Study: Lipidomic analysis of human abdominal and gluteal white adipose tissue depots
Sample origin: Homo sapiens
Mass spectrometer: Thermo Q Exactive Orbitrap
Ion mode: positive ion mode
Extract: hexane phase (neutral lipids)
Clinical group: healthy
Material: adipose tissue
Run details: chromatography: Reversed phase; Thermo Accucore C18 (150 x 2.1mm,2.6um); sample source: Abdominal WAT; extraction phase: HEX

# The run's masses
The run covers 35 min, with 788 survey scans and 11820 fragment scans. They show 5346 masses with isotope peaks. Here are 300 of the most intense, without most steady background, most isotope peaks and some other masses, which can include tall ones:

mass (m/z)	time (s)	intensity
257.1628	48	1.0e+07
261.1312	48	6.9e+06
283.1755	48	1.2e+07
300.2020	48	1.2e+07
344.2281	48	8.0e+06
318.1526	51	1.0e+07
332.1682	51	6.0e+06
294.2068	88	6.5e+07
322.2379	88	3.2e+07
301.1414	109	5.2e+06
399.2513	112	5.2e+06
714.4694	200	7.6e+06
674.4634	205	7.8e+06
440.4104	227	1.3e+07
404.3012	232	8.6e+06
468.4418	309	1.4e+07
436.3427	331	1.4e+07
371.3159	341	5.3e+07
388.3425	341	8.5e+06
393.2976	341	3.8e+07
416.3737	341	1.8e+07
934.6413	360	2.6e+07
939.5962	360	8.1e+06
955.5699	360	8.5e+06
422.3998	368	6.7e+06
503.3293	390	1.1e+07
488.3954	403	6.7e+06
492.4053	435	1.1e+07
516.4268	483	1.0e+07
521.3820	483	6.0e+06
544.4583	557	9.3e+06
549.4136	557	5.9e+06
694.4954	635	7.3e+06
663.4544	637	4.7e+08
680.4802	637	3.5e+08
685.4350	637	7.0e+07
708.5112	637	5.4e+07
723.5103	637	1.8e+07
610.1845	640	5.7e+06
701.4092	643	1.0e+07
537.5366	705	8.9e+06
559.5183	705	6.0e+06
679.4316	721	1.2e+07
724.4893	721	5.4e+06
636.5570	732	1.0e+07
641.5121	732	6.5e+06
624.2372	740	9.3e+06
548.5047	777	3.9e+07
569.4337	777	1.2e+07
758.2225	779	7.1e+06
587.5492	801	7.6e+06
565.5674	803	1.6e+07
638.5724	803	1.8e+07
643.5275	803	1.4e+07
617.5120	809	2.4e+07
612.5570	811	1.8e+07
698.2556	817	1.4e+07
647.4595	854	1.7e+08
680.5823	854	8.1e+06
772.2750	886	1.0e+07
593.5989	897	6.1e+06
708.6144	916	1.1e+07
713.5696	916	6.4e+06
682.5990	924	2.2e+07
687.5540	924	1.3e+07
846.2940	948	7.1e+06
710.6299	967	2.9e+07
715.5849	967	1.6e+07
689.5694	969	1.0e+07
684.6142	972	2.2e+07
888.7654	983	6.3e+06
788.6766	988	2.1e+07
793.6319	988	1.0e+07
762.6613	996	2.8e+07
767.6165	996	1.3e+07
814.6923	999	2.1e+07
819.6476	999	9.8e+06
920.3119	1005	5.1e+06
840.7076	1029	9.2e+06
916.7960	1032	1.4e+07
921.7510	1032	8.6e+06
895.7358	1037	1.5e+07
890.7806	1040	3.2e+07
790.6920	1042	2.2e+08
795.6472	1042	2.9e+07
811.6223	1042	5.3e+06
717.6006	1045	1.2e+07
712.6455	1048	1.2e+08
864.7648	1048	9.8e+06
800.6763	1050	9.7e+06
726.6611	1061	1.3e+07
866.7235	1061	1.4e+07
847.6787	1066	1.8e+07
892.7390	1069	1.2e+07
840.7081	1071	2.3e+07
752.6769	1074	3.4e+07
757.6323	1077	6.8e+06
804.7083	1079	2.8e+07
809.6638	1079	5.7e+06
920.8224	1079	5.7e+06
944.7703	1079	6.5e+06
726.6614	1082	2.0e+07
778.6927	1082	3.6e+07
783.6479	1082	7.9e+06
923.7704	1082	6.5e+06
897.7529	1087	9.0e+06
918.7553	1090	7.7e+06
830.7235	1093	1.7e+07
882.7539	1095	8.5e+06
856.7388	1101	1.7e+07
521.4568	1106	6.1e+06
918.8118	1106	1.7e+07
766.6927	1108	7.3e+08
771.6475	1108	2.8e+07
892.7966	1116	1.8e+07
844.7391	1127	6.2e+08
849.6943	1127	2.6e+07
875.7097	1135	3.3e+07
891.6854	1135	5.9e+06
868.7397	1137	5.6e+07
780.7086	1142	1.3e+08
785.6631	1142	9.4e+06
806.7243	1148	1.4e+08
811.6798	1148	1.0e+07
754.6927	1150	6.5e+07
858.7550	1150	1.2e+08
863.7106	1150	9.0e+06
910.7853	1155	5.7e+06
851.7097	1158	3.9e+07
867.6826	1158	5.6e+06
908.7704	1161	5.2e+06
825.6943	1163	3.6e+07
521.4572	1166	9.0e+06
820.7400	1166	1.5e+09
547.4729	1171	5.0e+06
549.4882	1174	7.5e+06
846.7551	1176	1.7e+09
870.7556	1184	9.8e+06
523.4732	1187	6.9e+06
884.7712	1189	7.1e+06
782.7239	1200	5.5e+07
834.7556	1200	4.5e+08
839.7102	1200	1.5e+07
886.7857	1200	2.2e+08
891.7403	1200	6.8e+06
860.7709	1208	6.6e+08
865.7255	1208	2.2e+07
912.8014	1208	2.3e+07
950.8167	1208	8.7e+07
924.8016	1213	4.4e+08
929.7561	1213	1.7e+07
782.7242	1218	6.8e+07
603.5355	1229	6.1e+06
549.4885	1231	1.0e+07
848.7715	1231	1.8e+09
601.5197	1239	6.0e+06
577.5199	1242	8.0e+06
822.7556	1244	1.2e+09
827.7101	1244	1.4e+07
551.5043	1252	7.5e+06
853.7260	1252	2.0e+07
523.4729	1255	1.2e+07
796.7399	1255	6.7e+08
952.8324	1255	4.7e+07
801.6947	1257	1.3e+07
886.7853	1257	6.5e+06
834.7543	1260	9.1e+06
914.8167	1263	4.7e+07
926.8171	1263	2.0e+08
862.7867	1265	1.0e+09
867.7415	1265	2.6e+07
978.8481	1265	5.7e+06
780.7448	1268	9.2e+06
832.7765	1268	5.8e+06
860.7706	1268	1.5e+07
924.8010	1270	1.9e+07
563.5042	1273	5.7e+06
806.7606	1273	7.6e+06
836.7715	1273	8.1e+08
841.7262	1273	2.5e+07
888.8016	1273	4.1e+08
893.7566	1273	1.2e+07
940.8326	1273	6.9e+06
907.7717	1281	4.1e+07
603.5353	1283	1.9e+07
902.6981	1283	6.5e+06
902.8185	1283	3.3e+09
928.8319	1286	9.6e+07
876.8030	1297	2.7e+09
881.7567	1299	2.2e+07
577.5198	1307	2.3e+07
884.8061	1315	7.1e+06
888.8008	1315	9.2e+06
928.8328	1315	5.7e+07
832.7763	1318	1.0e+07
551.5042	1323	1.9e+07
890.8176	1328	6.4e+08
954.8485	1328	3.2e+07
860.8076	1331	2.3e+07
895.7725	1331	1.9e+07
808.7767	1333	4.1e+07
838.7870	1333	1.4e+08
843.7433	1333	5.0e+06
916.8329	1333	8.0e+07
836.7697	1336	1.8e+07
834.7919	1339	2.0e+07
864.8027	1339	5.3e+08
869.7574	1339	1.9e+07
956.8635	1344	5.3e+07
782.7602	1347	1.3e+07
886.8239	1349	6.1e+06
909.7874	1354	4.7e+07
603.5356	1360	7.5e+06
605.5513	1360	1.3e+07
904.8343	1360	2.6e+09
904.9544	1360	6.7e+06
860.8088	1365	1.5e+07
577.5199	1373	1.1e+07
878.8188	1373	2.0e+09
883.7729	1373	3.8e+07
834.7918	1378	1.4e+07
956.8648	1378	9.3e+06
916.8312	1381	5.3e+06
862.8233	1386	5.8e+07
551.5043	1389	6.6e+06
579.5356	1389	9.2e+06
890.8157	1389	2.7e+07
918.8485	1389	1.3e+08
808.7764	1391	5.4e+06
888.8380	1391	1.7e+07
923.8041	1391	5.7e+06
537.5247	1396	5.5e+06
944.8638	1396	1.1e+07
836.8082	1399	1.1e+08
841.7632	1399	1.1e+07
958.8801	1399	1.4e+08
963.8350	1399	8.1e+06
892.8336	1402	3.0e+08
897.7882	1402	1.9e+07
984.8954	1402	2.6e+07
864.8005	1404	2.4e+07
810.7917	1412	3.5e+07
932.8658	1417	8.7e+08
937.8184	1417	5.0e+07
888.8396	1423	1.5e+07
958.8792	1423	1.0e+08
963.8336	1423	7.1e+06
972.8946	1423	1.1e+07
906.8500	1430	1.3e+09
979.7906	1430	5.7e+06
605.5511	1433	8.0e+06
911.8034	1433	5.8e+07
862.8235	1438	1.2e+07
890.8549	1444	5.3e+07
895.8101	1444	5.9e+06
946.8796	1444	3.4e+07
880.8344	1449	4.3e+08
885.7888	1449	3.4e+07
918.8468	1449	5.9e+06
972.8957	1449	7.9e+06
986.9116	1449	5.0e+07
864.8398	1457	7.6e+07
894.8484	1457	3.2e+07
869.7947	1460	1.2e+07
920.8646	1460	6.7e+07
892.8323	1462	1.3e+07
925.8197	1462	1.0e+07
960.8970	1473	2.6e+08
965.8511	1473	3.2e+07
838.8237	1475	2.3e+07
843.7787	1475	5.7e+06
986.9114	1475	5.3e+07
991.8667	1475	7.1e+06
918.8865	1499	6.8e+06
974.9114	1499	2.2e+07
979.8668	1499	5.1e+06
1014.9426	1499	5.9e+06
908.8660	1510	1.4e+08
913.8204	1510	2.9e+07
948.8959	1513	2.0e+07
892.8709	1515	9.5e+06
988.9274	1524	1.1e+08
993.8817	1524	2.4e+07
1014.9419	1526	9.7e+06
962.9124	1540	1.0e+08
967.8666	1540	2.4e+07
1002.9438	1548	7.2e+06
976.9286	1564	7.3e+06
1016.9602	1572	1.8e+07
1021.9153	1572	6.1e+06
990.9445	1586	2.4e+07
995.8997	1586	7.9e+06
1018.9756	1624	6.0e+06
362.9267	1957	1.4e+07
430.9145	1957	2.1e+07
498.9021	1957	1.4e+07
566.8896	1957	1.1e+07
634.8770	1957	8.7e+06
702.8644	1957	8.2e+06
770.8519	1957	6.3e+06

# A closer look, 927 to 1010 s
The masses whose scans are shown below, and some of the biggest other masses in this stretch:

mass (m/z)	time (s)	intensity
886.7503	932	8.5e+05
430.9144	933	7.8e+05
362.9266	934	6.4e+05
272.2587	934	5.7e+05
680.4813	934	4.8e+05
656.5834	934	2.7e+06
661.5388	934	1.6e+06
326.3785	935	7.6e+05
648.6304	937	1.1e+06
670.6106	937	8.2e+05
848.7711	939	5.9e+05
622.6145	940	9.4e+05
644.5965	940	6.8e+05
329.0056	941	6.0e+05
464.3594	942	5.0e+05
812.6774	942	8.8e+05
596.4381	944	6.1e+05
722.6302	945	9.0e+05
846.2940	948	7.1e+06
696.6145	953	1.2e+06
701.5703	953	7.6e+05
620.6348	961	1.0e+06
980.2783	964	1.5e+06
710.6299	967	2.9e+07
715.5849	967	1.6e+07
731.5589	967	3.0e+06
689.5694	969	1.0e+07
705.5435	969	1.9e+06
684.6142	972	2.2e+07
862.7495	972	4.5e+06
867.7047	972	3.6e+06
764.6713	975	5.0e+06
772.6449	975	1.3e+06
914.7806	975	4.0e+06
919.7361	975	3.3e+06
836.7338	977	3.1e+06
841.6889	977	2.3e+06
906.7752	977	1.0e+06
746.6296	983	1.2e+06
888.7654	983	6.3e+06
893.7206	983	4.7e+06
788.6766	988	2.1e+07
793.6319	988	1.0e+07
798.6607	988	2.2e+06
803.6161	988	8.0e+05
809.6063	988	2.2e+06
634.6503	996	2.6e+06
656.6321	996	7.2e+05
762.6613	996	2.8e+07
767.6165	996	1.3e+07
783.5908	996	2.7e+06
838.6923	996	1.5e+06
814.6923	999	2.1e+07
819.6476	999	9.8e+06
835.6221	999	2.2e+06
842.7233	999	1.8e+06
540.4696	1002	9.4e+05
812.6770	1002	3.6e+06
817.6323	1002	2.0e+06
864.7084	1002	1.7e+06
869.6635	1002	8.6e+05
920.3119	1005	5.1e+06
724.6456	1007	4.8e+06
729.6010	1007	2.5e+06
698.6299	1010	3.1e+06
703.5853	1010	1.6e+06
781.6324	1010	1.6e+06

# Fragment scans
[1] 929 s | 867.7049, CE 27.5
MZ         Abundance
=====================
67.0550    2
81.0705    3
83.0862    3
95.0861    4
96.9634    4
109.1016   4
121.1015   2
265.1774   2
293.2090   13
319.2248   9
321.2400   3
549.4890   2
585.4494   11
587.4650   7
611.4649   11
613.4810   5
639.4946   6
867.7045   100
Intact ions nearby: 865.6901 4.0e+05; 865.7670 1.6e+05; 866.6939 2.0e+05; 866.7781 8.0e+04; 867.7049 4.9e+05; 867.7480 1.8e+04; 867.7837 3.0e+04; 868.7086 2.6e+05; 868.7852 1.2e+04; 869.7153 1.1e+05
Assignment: Best ion formula, uncertain: C53H96NaO7+.
Assigned peaks: m/z 67.0550 C5H7+ | m/z 81.0705 C6H9+ | m/z 83.0862 C6H11+ | m/z 95.0861 C7H11+ | m/z 109.1016 C8H13+ | m/z 293.2090 C16H30NaO3+ | m/z 319.2248 C18H32NaO3+ | m/z 613.4810 C37H66NaO5+ | m/z 867.7045 C53H96NaO7+ precursor

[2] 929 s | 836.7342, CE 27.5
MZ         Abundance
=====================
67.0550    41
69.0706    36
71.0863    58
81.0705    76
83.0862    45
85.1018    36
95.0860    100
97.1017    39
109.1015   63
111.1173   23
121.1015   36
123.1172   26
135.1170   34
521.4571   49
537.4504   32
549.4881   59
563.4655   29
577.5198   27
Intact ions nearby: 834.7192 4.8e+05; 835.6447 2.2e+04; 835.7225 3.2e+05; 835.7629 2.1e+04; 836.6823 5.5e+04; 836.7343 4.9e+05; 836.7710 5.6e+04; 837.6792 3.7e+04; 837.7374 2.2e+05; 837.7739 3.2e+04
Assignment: Best ion formula, uncertain: C51H98NO7+.
Assigned peaks: m/z 67.0550 C5H7+ | m/z 69.0706 C5H9+ | m/z 71.0863 C5H11+ | m/z 81.0705 C6H9+ | m/z 83.0862 C6H11+ | m/z 85.1018 C6H13+ | m/z 95.0860 C7H11+ | m/z 97.1017 C7H13+ | m/z 109.1015 C8H13+ | m/z 111.1173 C8H15+ | m/z 521.4571 C33H61O4+ | m/z 577.5198 C37H69O4+

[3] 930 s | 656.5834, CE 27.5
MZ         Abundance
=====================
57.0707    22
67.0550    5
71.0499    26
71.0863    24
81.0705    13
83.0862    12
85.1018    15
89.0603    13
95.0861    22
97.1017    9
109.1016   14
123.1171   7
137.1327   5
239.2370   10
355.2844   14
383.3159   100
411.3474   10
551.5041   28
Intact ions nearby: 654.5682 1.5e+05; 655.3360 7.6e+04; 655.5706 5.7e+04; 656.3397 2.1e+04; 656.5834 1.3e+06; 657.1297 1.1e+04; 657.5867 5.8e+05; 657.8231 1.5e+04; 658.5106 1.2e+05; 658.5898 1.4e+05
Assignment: Composition C39H78NO6+; not identified further. Class: Glycerolipids.
Assigned peaks: m/z 57.0707 C4H9+ | m/z 67.0550 C5H7+ | m/z 71.0499 C4H7O+ | m/z 71.0863 C5H11+ | m/z 81.0705 C6H9+ | m/z 83.0862 C6H11+ | m/z 85.1018 C6H13+ | m/z 95.0861 C7H11+ | m/z 97.1017 C7H13+ | m/z 109.1016 C8H13+ | m/z 137.1327 C10H17+ | m/z 239.2370 C16H31O+ | m/z 411.3474 C25H47O4+ | m/z 551.5041 C35H67O4+ (loss of C4H11NO2)

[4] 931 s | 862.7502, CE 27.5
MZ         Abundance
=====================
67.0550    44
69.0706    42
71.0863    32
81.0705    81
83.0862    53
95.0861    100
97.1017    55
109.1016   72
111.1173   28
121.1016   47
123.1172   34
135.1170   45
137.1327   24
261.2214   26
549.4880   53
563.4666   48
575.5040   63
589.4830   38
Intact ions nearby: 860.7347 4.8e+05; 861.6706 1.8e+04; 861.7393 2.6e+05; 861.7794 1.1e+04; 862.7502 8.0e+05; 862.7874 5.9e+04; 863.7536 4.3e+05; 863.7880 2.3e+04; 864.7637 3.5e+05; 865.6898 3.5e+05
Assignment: Best ion formula, uncertain: C53H100NO7+.
Assigned peaks: m/z 67.0550 C5H7+ | m/z 69.0706 C5H9+ | m/z 71.0863 C5H11+ | m/z 81.0705 C6H9+ | m/z 83.0862 C6H11+ | m/z 95.0861 C7H11+ | m/z 97.1017 C7H13+ | m/z 109.1016 C8H13+ | m/z 111.1173 C8H15+ | m/z 137.1327 C10H17+ | m/z 575.5040 C37H67O4+

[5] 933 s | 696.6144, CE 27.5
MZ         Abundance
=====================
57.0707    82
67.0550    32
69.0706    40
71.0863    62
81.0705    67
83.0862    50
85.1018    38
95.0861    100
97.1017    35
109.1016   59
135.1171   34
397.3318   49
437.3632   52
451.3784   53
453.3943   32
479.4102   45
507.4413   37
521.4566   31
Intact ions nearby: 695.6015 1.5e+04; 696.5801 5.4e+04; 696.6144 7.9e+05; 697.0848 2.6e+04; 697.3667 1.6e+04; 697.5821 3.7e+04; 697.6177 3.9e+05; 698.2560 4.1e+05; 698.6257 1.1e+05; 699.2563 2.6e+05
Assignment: triacylglycerol; TG 39:1; C42H78O6; [M+NH4]+.
Assigned peaks: m/z 57.0707 C4H9+ | m/z 67.0550 C5H7+ | m/z 69.0706 C5H9+ | m/z 71.0863 C5H11+ | m/z 81.0705 C6H9+ | m/z 83.0862 C6H11+ | m/z 85.1018 C6H13+ | m/z 95.0861 C7H11+ | m/z 97.1017 C7H13+ | m/z 109.1016 C8H13+ | m/z 397.3318 C24H45O4+ | m/z 437.3632 C27H49O4+ | m/z 453.3943 C28H53O4+ | m/z 479.4102 C30H55O4+ | m/z 507.4413 C32H59O4+ (loss of C10H23NO2)

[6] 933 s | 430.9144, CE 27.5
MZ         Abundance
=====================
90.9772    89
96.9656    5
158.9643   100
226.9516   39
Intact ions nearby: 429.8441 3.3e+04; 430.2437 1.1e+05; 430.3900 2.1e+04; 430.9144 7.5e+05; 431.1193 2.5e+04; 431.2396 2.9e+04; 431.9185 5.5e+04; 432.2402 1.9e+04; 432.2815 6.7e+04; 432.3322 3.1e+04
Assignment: Likely salt cluster ion.

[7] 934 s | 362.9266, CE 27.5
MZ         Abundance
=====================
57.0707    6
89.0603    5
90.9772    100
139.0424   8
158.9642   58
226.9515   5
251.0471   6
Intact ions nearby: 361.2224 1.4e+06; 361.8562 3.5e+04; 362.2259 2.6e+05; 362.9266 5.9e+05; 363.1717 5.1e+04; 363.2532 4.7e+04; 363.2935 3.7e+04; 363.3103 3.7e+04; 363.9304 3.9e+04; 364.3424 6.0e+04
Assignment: Likely salt cluster ion.

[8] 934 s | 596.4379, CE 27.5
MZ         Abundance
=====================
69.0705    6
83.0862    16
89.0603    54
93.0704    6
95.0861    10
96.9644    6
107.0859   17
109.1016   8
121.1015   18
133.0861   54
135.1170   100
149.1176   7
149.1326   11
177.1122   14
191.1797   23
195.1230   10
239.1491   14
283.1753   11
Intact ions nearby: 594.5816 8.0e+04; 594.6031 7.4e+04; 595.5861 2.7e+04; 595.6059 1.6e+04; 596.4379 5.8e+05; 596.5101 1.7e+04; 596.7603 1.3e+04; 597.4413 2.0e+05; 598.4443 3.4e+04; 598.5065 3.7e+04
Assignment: Best ion formula, uncertain: C30H62NO10+.
Assigned peaks: m/z 69.0705 C5H9+ | m/z 83.0862 C6H11+ | m/z 89.0603 C4H9O2+ | m/z 93.0704 C7H9+ | m/z 95.0861 C7H11+ | m/z 107.0859 C8H11+ | m/z 109.1016 C8H13+ | m/z 133.0861 C6H13O3+ | m/z 177.1122 C8H17O4+ | m/z 191.1797 C14H23+ | m/z 195.1230 C8H19O5+ | m/z 239.1491 C10H23O6+

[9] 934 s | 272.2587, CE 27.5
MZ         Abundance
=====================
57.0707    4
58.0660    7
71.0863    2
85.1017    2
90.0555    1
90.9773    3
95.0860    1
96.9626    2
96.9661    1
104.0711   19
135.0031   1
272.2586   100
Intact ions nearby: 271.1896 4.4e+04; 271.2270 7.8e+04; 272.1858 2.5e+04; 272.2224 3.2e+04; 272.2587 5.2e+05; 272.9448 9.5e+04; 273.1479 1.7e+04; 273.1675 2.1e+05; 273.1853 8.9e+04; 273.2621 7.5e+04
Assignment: Likely 2-(Dodecyldimethylammonio)acetate, CCCCCCCCCCCC[N+](C)(C)CC(=O)[O-] or a close isomer (C16H33NO2, [M+H]+).
Assigned peaks: m/z 57.0707 C4H9+ | m/z 58.0660 C3H8N+ | m/z 71.0863 C5H11+ | m/z 85.1017 C6H13+ (loss of C10H21NO2) | m/z 90.0555 C3H8NO2+ (loss of C13H26) | m/z 95.0860 C7H11+ | m/z 104.0711 C4H10NO2+ (loss of C12H24) | m/z 272.2586 C16H34NO2+ precursor

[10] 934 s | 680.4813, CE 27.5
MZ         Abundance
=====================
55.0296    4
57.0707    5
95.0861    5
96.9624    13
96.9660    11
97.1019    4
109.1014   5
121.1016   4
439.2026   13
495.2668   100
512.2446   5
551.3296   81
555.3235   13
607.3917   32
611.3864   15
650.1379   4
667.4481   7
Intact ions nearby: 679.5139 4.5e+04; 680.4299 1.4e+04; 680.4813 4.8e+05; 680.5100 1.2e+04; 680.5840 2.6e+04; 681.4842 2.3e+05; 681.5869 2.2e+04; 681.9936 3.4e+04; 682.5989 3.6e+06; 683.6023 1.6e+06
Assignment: Tentatively Tris(2,4-di-tert-butylphenyl)phosphate, CC(C)(C)c1ccc(OP(=O)(Oc2ccc(C(C)(C)C)cc2C(C)(C)C)Oc2ccc(C(C)(C)C)cc2C(C)(C)C)c(C(C)(C)C)c1 or a related isomer (C42H63O4P, [M+NH4]+).
Assigned peaks: m/z 57.0707 C4H9+ | m/z 95.0861 C7H11+ | m/z 97.1019 C7H13+ | m/z 109.1014 C8H13+ | m/z 495.2668 C30H40O4P+ (loss of C12H27N) | m/z 551.3296 C34H48O4P+ (loss of C8H19N) | m/z 607.3917 C38H56O4P+ (loss of C4H11N)
Possible structures for C42H63O4P [M+NH4]+ (probability): 0.31 Tris(2,4-di-tert-butylphenyl)phosphate, CC(C)(C)c1ccc(OP(=O)(Oc2ccc(C(C)(C)C)cc2C(C)(C)C)Oc2ccc(C(C)(C)C)cc2C(C)(C)C)c(C(C)(C)C)c1 | 0.69 something else

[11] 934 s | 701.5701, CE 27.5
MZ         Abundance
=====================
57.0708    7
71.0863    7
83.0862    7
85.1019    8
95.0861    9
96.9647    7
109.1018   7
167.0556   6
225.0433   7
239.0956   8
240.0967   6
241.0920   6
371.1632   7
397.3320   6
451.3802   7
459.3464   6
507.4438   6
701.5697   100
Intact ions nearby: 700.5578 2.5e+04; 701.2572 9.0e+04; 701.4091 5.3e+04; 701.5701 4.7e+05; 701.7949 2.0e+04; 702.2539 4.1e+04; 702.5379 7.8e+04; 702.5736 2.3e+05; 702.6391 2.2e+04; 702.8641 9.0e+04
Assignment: Comes out with scan 5, and the two masses fit one molecule, C42H78O6, as [M+NH4]+ there and [M+Na]+ here. The ion is then C42H78NaO6+.
Assigned peaks: m/z 57.0708 C4H9+ | m/z 71.0863 C5H11+ | m/z 83.0862 C6H11+ | m/z 85.1019 C6H13+ | m/z 95.0861 C7H11+ | m/z 109.1018 C8H13+ | m/z 167.0556 C5H11O6+ | m/z 451.3802 C28H51O4+ | m/z 459.3464 C27H48NaO4+ | m/z 507.4438 C32H59O4+ (loss of C10H19NaO2) | m/z 701.5697 C42H78NaO6+ precursor

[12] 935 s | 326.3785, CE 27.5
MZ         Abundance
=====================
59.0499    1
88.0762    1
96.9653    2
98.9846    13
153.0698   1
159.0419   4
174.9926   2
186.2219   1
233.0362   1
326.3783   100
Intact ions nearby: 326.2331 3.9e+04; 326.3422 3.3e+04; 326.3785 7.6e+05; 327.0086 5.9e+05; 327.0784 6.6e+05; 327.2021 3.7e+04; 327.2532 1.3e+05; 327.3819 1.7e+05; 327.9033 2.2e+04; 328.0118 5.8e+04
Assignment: Best ion formula, uncertain: C22H48N+.

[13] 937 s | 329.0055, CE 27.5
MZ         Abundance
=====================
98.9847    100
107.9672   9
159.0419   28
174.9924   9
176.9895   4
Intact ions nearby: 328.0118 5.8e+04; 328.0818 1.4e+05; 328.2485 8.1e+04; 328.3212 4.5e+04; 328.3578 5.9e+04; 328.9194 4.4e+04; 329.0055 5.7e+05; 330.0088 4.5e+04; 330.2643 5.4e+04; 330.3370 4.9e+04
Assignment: Best ion formula, uncertain: C9H19Cl3O4P+. The selected precursor is its M+2 isotope peak.

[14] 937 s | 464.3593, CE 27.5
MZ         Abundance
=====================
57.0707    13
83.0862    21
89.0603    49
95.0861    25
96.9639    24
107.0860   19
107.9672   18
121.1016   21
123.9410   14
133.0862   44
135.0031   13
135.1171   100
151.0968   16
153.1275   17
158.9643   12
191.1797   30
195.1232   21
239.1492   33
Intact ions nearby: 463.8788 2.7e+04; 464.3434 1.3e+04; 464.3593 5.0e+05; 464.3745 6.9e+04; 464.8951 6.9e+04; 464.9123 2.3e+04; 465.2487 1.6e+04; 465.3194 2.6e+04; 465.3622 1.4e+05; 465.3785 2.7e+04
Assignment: Best ion formula, uncertain: C24H50NO7+. The call may need more than this one scan.
Assigned peaks: m/z 57.0707 C4H9+ | m/z 83.0862 C6H11+ | m/z 95.0861 C7H11+ | m/z 107.0860 C8H11+ | m/z 151.0968 C6H15O4+ | m/z 153.1275 C10H17O+ | m/z 191.1797 C14H23+ | m/z 195.1232 C8H19O5+ | m/z 239.1492 C10H23O6+
Possible structures for C24H46O7 [M+NH4]+ (probability): 0.48 Tetraethylene glycol di(2-ethylhexanoate), CCCCC(CC)C(=O)OCCOCCOCCOCCOC(=O)C(CC)CCCC | 0.03 2-[2-[2-(2-octanoyloxyethoxy)ethoxy]ethoxy]ethyl octanoate, CCCCCCCC(=O)OCCOCCOCCOCCOC(=O)CCCCCCC | 0.49 something else

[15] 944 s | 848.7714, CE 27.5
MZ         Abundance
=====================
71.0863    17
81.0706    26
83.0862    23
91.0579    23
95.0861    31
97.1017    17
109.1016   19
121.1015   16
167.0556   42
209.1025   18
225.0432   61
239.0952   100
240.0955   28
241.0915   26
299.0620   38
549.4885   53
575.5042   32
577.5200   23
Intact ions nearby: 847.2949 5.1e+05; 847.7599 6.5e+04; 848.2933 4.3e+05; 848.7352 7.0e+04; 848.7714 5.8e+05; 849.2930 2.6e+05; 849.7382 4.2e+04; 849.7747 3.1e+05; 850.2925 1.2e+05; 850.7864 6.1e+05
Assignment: Composition C53H102NO6+; not identified further.
Assigned peaks: m/z 71.0863 C5H11+ | m/z 81.0706 C6H9+ | m/z 83.0862 C6H11+ | m/z 95.0861 C7H11+ | m/z 97.1017 C7H13+ | m/z 109.1016 C8H13+ | m/z 167.0556 C5H11O6+ | m/z 209.1025 C8H17O6+ | m/z 549.4885 C35H65O4+ | m/z 575.5042 C37H67O4+ | m/z 577.5200 C37H69O4+

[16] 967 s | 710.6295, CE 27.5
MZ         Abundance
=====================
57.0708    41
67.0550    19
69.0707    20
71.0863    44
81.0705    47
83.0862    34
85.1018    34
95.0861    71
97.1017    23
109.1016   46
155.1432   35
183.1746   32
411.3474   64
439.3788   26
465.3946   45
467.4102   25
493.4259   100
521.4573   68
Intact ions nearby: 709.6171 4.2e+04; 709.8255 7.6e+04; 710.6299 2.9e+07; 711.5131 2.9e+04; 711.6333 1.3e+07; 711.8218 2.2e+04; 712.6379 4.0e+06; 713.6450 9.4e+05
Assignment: [M+NH4]+ of TG 40:1, C43H80O6 (rule-based lipid annotation). Only the total of carbons and double bonds is known.
Assigned peaks: m/z 57.0708 C4H9+ | m/z 67.0550 C5H7+ | m/z 69.0707 C5H9+ | m/z 71.0863 C5H11+ | m/z 81.0705 C6H9+ | m/z 83.0862 C6H11+ | m/z 85.1018 C6H13+ | m/z 95.0861 C7H11+ | m/z 97.1017 C7H13+ | m/z 109.1016 C8H13+ | m/z 155.1432 C10H19O+ | m/z 183.1746 C12H23O+ | m/z 411.3474 C25H47O4+ | m/z 439.3788 C27H51O4+ | m/z 465.3946 C29H53O4+ | m/z 467.4102 C29H55O4+ | m/z 493.4259 C31H57O4+ | m/z 521.4573 C33H61O4+ (loss of C10H23NO2)

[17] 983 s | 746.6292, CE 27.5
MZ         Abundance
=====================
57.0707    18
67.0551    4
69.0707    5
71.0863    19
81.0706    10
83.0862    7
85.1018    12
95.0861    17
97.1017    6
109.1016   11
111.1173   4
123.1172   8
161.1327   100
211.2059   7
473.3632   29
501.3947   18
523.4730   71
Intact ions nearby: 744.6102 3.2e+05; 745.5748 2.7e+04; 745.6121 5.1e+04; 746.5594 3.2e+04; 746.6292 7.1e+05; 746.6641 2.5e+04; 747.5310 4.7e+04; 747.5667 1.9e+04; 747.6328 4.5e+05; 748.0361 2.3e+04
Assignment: Composition C44H85NNaO6+; not identified further. Another ion of the same compound would help confirm this.
Assigned peaks: m/z 57.0707 C4H9+ | m/z 67.0551 C5H7+ | m/z 69.0707 C5H9+ | m/z 71.0863 C5H11+ | m/z 81.0706 C6H9+ | m/z 83.0862 C6H11+ | m/z 85.1018 C6H13+ | m/z 95.0861 C7H11+ | m/z 97.1017 C7H13+ | m/z 109.1016 C8H13+ | m/z 111.1173 C8H15+ | m/z 161.1327 C12H17+ | m/z 211.2059 C14H27O+ | m/z 473.3632 C28H50NaO4+ | m/z 501.3947 C30H54NaO4+

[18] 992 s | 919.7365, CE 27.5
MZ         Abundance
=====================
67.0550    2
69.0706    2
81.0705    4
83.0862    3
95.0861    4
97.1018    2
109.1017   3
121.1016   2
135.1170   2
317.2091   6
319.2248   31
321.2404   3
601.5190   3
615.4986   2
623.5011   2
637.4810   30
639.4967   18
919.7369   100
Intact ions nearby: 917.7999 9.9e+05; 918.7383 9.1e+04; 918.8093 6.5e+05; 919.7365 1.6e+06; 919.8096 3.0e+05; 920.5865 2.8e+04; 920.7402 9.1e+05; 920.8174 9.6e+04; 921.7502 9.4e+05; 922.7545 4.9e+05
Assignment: Best ion formula, uncertain: C57H100NaO7+.
Assigned peaks: m/z 67.0550 C5H7+ | m/z 69.0706 C5H9+ | m/z 81.0705 C6H9+ | m/z 83.0862 C6H11+ | m/z 95.0861 C7H11+ | m/z 97.1018 C7H13+ | m/z 109.1017 C8H13+ | m/z 317.2091 C18H30NaO3+ | m/z 319.2248 C18H32NaO3+ | m/z 321.2404 C18H34NaO3+ | m/z 601.5190 C37H70NaO4+ | m/z 615.4986 C37H68NaO5+ | m/z 637.4810 C39H66NaO5+ | m/z 639.4967 C39H68NaO5+ | m/z 919.7369 C57H100NaO7+ precursor

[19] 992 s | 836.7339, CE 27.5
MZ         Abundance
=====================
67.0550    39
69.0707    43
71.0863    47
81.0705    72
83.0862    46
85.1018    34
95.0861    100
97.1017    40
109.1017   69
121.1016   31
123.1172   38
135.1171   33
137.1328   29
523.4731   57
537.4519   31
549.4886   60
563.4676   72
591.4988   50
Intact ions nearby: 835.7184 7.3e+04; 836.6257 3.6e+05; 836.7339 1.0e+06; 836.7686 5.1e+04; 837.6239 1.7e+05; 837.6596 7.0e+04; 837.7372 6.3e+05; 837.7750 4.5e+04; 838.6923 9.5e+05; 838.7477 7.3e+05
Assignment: Best ion formula, uncertain: C51H98NO7+.
Assigned peaks: m/z 67.0550 C5H7+ | m/z 69.0707 C5H9+ | m/z 71.0863 C5H11+ | m/z 81.0705 C6H9+ | m/z 83.0862 C6H11+ | m/z 85.1018 C6H13+ | m/z 95.0861 C7H11+ | m/z 97.1017 C7H13+ | m/z 109.1017 C8H13+ | m/z 137.1328 C10H17+ | m/z 523.4731 C33H63O4+ | m/z 537.4519 C33H61O5+ | m/z 549.4886 C35H65O4+ | m/z 563.4676 C35H63O5+ | m/z 591.4988 C37H67O5+

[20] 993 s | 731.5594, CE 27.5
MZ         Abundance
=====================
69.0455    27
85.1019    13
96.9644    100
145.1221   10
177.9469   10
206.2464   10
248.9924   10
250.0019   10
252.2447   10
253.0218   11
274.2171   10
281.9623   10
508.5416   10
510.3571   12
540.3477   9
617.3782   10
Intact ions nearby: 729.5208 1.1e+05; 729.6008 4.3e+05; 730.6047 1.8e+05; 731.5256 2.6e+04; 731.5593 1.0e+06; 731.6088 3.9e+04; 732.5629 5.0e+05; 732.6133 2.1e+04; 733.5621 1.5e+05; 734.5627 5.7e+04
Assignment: This mass peaks at the same time as that of scan 16, and together they fit one molecule, C43H80O6, as [M+NH4]+ there and [M+K]+ here. From this scan alone: Best ion formula, uncertain: C41H80O8P+. A better scan would help confirm this.

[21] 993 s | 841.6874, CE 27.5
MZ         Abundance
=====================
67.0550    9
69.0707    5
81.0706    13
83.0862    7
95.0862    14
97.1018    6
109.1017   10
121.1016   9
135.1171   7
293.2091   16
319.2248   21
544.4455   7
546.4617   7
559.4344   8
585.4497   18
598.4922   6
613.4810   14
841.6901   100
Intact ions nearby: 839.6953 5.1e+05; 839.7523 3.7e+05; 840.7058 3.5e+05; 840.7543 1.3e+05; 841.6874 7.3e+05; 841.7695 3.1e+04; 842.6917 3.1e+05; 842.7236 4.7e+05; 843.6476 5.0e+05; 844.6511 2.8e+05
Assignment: Best ion formula, uncertain: C51H94NaO7+.
Assigned peaks: m/z 67.0550 C5H7+ | m/z 69.0707 C5H9+ | m/z 81.0706 C6H9+ | m/z 83.0862 C6H11+ | m/z 95.0862 C7H11+ | m/z 97.1018 C7H13+ | m/z 109.1017 C8H13+ | m/z 293.2091 C16H30NaO3+ | m/z 319.2248 C18H32NaO3+ | m/z 559.4344 C33H60NaO5+ | m/z 585.4497 C35H62NaO5+ | m/z 613.4810 C37H66NaO5+ | m/z 841.6901 C51H94NaO7+ precursor

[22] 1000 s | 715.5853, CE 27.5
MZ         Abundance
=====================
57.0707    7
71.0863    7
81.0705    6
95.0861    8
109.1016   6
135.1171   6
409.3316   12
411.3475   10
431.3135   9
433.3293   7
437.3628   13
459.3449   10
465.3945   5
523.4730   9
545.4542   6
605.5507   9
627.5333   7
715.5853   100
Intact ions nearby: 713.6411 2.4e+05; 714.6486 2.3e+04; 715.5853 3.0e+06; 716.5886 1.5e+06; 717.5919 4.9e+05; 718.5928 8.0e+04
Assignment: This mass peaks at the same time as that of scan 16, and together they fit one molecule, C43H80O6, as [M+NH4]+ there and [M+Na]+ here. That would make the ion C43H80NaO6+.
Assigned peaks: m/z 57.0707 C4H9+ | m/z 71.0863 C5H11+ | m/z 81.0705 C6H9+ | m/z 95.0861 C7H11+ | m/z 109.1016 C8H13+ | m/z 431.3135 C25H44NaO4+ | m/z 433.3293 C25H46NaO4+ | m/z 437.3628 C25H50NaO4+ | m/z 459.3449 C27H48NaO4+ | m/z 605.5507 C37H74NaO4+ (loss of C6H6O2) | m/z 627.5333 C39H72NaO4+ (loss of C4H8O2) | m/z 715.5853 C43H80NaO6+ precursor

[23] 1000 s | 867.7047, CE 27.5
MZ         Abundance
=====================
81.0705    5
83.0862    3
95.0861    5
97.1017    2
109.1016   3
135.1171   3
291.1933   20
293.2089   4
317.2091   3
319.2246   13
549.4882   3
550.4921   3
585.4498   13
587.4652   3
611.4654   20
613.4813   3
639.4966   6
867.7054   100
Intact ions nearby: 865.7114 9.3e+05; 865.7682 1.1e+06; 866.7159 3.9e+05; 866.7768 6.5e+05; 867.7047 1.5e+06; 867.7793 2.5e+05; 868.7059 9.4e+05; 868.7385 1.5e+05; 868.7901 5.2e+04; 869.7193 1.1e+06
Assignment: Best ion formula, uncertain: C53H96NaO7+.
Assigned peaks: m/z 81.0705 C6H9+ | m/z 83.0862 C6H11+ | m/z 95.0861 C7H11+ | m/z 97.1017 C7H13+ | m/z 109.1016 C8H13+ | m/z 291.1933 C16H28NaO3+ | m/z 317.2091 C18H30NaO3+ | m/z 319.2246 C18H32NaO3+ | m/z 549.4882 C33H66NaO4+ | m/z 585.4498 C35H62NaO5+ | m/z 587.4652 C35H64NaO5+ | m/z 611.4654 C37H64NaO5+ | m/z 613.4813 C37H66NaO5+ | m/z 639.4966 C39H68NaO5+ | m/z 867.7054 C53H96NaO7+ precursor

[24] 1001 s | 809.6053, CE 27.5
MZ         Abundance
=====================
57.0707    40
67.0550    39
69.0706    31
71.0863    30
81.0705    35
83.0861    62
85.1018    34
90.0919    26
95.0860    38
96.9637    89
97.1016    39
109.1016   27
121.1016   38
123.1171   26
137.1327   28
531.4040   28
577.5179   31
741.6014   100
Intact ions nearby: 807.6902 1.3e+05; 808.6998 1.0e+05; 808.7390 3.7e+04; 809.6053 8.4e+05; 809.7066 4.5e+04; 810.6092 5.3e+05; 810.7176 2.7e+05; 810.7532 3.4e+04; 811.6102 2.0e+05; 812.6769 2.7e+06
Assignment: Best ion formula, uncertain: C49H86KO6+. Another ion of the same compound would help confirm this.
Assigned peaks: m/z 57.0707 C4H9+ | m/z 67.0550 C5H7+ | m/z 69.0706 C5H9+ | m/z 71.0863 C5H11+ | m/z 81.0705 C6H9+ | m/z 83.0861 C6H11+ | m/z 85.1018 C6H13+ | m/z 95.0860 C7H11+ | m/z 97.1016 C7H13+ | m/z 109.1016 C8H13+ | m/z 137.1327 C10H17+

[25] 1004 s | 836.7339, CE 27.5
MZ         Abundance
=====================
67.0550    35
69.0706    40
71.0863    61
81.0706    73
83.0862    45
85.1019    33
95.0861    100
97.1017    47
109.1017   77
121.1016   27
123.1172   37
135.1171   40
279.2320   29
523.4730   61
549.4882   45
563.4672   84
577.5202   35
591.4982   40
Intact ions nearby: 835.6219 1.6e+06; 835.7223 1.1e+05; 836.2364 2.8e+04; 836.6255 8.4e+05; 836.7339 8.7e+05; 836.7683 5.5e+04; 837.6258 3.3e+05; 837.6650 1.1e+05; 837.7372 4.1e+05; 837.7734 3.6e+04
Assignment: Best ion formula, uncertain: C51H98NO7+. The spectrum may be mixed.
Assigned peaks: m/z 67.0550 C5H7+ | m/z 69.0706 C5H9+ | m/z 71.0863 C5H11+ | m/z 81.0706 C6H9+ | m/z 83.0862 C6H11+ | m/z 85.1019 C6H13+ | m/z 95.0861 C7H11+ | m/z 97.1017 C7H13+ | m/z 109.1017 C8H13+ | m/z 523.4730 C33H63O4+ | m/z 577.5202 C37H69O4+

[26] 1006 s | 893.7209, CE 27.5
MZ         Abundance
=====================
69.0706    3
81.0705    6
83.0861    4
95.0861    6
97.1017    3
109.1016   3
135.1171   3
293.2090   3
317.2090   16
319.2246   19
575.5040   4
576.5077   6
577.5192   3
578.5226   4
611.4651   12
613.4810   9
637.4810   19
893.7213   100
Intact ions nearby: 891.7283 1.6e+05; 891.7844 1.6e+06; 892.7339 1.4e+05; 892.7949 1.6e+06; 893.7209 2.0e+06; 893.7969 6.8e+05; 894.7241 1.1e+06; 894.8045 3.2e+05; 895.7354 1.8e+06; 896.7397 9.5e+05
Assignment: Best ion formula, uncertain: C55H98NaO7+.
Assigned peaks: m/z 69.0706 C5H9+ | m/z 81.0705 C6H9+ | m/z 83.0861 C6H11+ | m/z 95.0861 C7H11+ | m/z 97.1017 C7H13+ | m/z 109.1016 C8H13+ | m/z 293.2090 C16H30NaO3+ | m/z 317.2090 C18H30NaO3+ | m/z 577.5192 C35H70NaO4+ | m/z 611.4651 C37H64NaO5+ | m/z 613.4810 C37H66NaO5+ | m/z 637.4810 C39H66NaO5+ | m/z 893.7213 C55H98NaO7+ precursor

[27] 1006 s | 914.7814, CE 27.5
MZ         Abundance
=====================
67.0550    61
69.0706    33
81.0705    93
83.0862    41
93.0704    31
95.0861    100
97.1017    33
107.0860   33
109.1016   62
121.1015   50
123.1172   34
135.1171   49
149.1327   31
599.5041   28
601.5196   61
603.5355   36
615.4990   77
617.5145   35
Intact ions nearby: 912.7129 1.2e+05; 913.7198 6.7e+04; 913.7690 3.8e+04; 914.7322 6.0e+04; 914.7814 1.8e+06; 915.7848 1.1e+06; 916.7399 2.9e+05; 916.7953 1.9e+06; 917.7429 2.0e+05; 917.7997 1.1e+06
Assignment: Likely formula C57H100O7 ([M+NH4]+, ion C57H104NO7+).
Assigned peaks: m/z 67.0550 C5H7+ | m/z 69.0706 C5H9+ | m/z 81.0705 C6H9+ | m/z 83.0862 C6H11+ | m/z 93.0704 C7H9+ | m/z 95.0861 C7H11+ | m/z 97.1017 C7H13+ | m/z 107.0860 C8H11+ | m/z 109.1016 C8H13+ | m/z 599.5041 C39H67O4+ | m/z 601.5196 C39H69O4+ | m/z 603.5355 C39H71O4+ | m/z 615.4990 C39H67O5+ | m/z 617.5145 C39H69O5+

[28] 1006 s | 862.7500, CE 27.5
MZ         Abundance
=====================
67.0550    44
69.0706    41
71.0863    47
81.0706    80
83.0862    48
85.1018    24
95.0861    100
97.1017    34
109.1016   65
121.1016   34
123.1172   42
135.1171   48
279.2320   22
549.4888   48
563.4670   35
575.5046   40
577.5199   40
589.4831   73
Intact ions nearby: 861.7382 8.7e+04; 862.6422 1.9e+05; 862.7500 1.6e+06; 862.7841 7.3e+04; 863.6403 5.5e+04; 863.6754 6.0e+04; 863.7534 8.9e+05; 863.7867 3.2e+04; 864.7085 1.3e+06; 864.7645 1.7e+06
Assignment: Best ion formula, uncertain: C53H100NO7+.
Assigned peaks: m/z 67.0550 C5H7+ | m/z 69.0706 C5H9+ | m/z 71.0863 C5H11+ | m/z 81.0706 C6H9+ | m/z 83.0862 C6H11+ | m/z 85.1018 C6H13+ | m/z 95.0861 C7H11+ | m/z 97.1017 C7H13+ | m/z 109.1016 C8H13+ | m/z 549.4888 C35H65O4+ | m/z 575.5046 C37H67O4+ | m/z 577.5199 C37H69O4+

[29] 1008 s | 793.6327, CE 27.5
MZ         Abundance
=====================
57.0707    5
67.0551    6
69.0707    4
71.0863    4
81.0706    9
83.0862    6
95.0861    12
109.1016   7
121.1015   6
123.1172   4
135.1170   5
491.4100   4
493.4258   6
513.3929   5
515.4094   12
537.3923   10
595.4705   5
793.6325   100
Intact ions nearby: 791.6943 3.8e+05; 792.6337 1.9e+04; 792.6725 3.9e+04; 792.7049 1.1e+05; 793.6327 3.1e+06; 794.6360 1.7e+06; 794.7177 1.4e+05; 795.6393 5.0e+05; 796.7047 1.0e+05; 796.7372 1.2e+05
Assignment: Elutes with scan 24, and the two masses fit one molecule, C49H86O6, as [M+K]+ there and [M+Na]+ here. So this ion is probably C49H86NaO6+.
Assigned peaks: m/z 57.0707 C4H9+ | m/z 67.0551 C5H7+ | m/z 69.0707 C5H9+ | m/z 71.0863 C5H11+ | m/z 81.0706 C6H9+ | m/z 83.0862 C6H11+ | m/z 95.0861 C7H11+ | m/z 109.1016 C8H13+ | m/z 513.3929 C31H54NaO4+ | m/z 515.4094 C31H56NaO4+ | m/z 537.3923 C33H54NaO4+ | m/z 595.4705 C37H64NaO4+ (loss of C12H22O2) | m/z 793.6325 C49H86NaO6+ precursor

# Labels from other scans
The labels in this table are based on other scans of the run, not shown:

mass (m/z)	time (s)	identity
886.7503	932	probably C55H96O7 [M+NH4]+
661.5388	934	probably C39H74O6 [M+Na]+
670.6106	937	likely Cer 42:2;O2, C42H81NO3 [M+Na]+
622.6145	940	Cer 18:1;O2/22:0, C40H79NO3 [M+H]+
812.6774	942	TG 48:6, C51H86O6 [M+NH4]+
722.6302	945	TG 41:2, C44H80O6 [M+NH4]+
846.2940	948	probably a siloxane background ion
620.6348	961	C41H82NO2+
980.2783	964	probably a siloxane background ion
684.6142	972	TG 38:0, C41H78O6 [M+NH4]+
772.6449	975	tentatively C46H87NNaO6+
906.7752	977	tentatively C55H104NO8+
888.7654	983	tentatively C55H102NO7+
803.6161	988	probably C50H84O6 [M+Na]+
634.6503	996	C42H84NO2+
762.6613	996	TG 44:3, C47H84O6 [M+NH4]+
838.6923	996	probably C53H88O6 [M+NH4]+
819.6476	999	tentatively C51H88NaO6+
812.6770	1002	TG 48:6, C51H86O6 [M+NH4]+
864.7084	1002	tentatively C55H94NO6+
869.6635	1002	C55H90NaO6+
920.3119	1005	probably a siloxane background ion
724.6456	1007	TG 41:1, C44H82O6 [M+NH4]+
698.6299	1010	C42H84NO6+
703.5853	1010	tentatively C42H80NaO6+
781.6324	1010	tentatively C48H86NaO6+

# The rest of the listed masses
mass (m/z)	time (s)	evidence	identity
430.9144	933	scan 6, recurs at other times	probably a salt cluster ion (perhaps background, or a peak's tail)
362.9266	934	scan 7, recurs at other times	probably a salt cluster ion (perhaps background, or a peak's tail)
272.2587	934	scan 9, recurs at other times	likely 2-(Dodecyldimethylammonio)acetate or an isomer, C16H33NO2 [M+H]+, usually a lab contaminant (perhaps background, or a peak's tail)
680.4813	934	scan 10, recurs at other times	tentatively Tris(2,4-di-tert-butylphenyl)phosphate or an isomer, C42H63O4P [M+NH4]+, usually a lab contaminant (perhaps background, or a peak's tail)
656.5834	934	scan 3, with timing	probably [M+NH4]+ of the molecule that gives 661.5388 (C39H74O6)
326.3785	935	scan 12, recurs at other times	tentatively C22H48N+ (perhaps background, or a peak's tail)
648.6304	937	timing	probably [M+H]+ of the molecule that gives 670.6106 (likely Cer 42:2;O2)
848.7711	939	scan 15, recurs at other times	C53H102NO6+ (perhaps background, or a peak's tail)
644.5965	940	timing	probably [M+Na]+ of the molecule that gives 622.6145 (Cer 18:1;O2/22:0)
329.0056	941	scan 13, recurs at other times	perhaps an isotope peak of C9H19Cl3O4P+ (perhaps background, or a peak's tail)
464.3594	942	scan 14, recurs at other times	tentatively C24H50NO7+ (perhaps background, or a peak's tail)
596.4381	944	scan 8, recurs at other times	tentatively C30H62NO10+ (perhaps background, or a peak's tail)
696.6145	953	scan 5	TG 39:1, C42H78O6 [M+NH4]+
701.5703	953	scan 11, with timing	probably [M+Na]+ of the molecule that gives 696.6145 (TG 39:1)
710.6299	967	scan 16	TG 40:1, C43H80O6 [M+NH4]+
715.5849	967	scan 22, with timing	probably [M+Na]+ of the molecule that gives 710.6299 (TG 40:1)
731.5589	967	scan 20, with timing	tentatively C41H80O8P+, though it may just be [M+K]+ of the molecule that gives 710.6299 (TG 40:1)
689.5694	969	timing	probably [M+Na]+ of the molecule that gives 684.6142 (TG 38:0)
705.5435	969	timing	probably [M+K]+ of the molecule that gives 684.6142 (TG 38:0)
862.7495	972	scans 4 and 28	tentatively C53H100NO7+
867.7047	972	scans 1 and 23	tentatively C53H96NaO7+
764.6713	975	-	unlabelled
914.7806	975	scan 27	probably C57H100O7 [M+NH4]+
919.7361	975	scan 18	tentatively C57H100NaO7+
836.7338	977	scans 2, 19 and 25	tentatively C51H98NO7+
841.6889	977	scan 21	tentatively C51H94NaO7+
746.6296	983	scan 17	probably C44H85NNaO6+
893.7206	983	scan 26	tentatively C55H98NaO7+
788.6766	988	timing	probably [M+NH4]+ of the molecule that gives 793.6319 (C49H86O6)
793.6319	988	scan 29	probably C49H86O6 [M+Na]+
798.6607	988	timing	probably [M+NH4]+ of the molecule that gives 803.6161 (C50H84O6)
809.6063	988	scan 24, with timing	probably [M+K]+ of the molecule that gives 793.6319 (C49H86O6)
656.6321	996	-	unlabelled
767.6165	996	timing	probably [M+Na]+ of the molecule that gives 762.6613 (TG 44:3)
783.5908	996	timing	probably [M+K]+ of the molecule that gives 762.6613 (TG 44:3)
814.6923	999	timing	probably [M+NH4]+ of the molecule that gives 819.6476 (tentatively C51H88O6)
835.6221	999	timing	probably [M+K]+ of the molecule that gives 819.6476 (tentatively C51H88O6)
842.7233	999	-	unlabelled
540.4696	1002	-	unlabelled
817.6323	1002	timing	probably [M+Na]+ of the molecule that gives 812.6770 (TG 48:6)
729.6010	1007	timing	probably [M+Na]+ of the molecule that gives 724.6456 (TG 41:1)

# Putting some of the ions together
- At 934 s, 2 masses probably come from one molecule, C39H74O6: 661.5388 [M+Na]+ and 656.5834 [M+NH4]+.
- At 937 s, 2 masses probably come from one molecule, likely Cer 42:2;O2 (C42H81NO3): 670.6106 [M+Na]+ and 648.6304 [M+H]+.
- At 940 s, 2 masses probably come from one molecule, Cer 18:1;O2/22:0 (C40H79NO3): 622.6145 [M+H]+ and 644.5965 [M+Na]+.
- At 953 s, 2 masses probably come from one molecule, TG 39:1 (C42H78O6): 696.6145 [M+NH4]+ and 701.5703 [M+Na]+.
- At 967 s, 2 masses probably come from one molecule, TG 40:1 (C43H80O6): 710.6299 [M+NH4]+ and 715.5849 [M+Na]+.
- At 972 s, 3 masses probably come from one molecule, TG 38:0 (C41H78O6): 684.6142 [M+NH4]+, 689.5694 [M+Na]+ and 705.5435 [M+K]+.
- At 988 s, 3 masses probably come from one molecule, C49H86O6: 793.6319 [M+Na]+, 788.6766 [M+NH4]+ and 809.6063 [M+K]+.
- At 988 s, 2 masses probably come from one molecule, C50H84O6: 803.6161 [M+Na]+ and 798.6607 [M+NH4]+.
- At 996 s, 3 masses probably come from one molecule, TG 44:3 (C47H84O6): 762.6613 [M+NH4]+, 767.6165 [M+Na]+ and 783.5908 [M+K]+.
- At 999 s, 3 masses probably come from one molecule, C51H88O6: 819.6476 [M+Na]+, 814.6923 [M+NH4]+ and 835.6221 [M+K]+.
- At 1002 s, 2 masses probably come from one molecule, TG 48:6 (C51H86O6): 812.6770 [M+NH4]+ and 817.6323 [M+Na]+.
- At 1007 s, 2 masses probably come from one molecule, TG 41:1 (C44H82O6): 724.6456 [M+NH4]+ and 729.6010 [M+Na]+.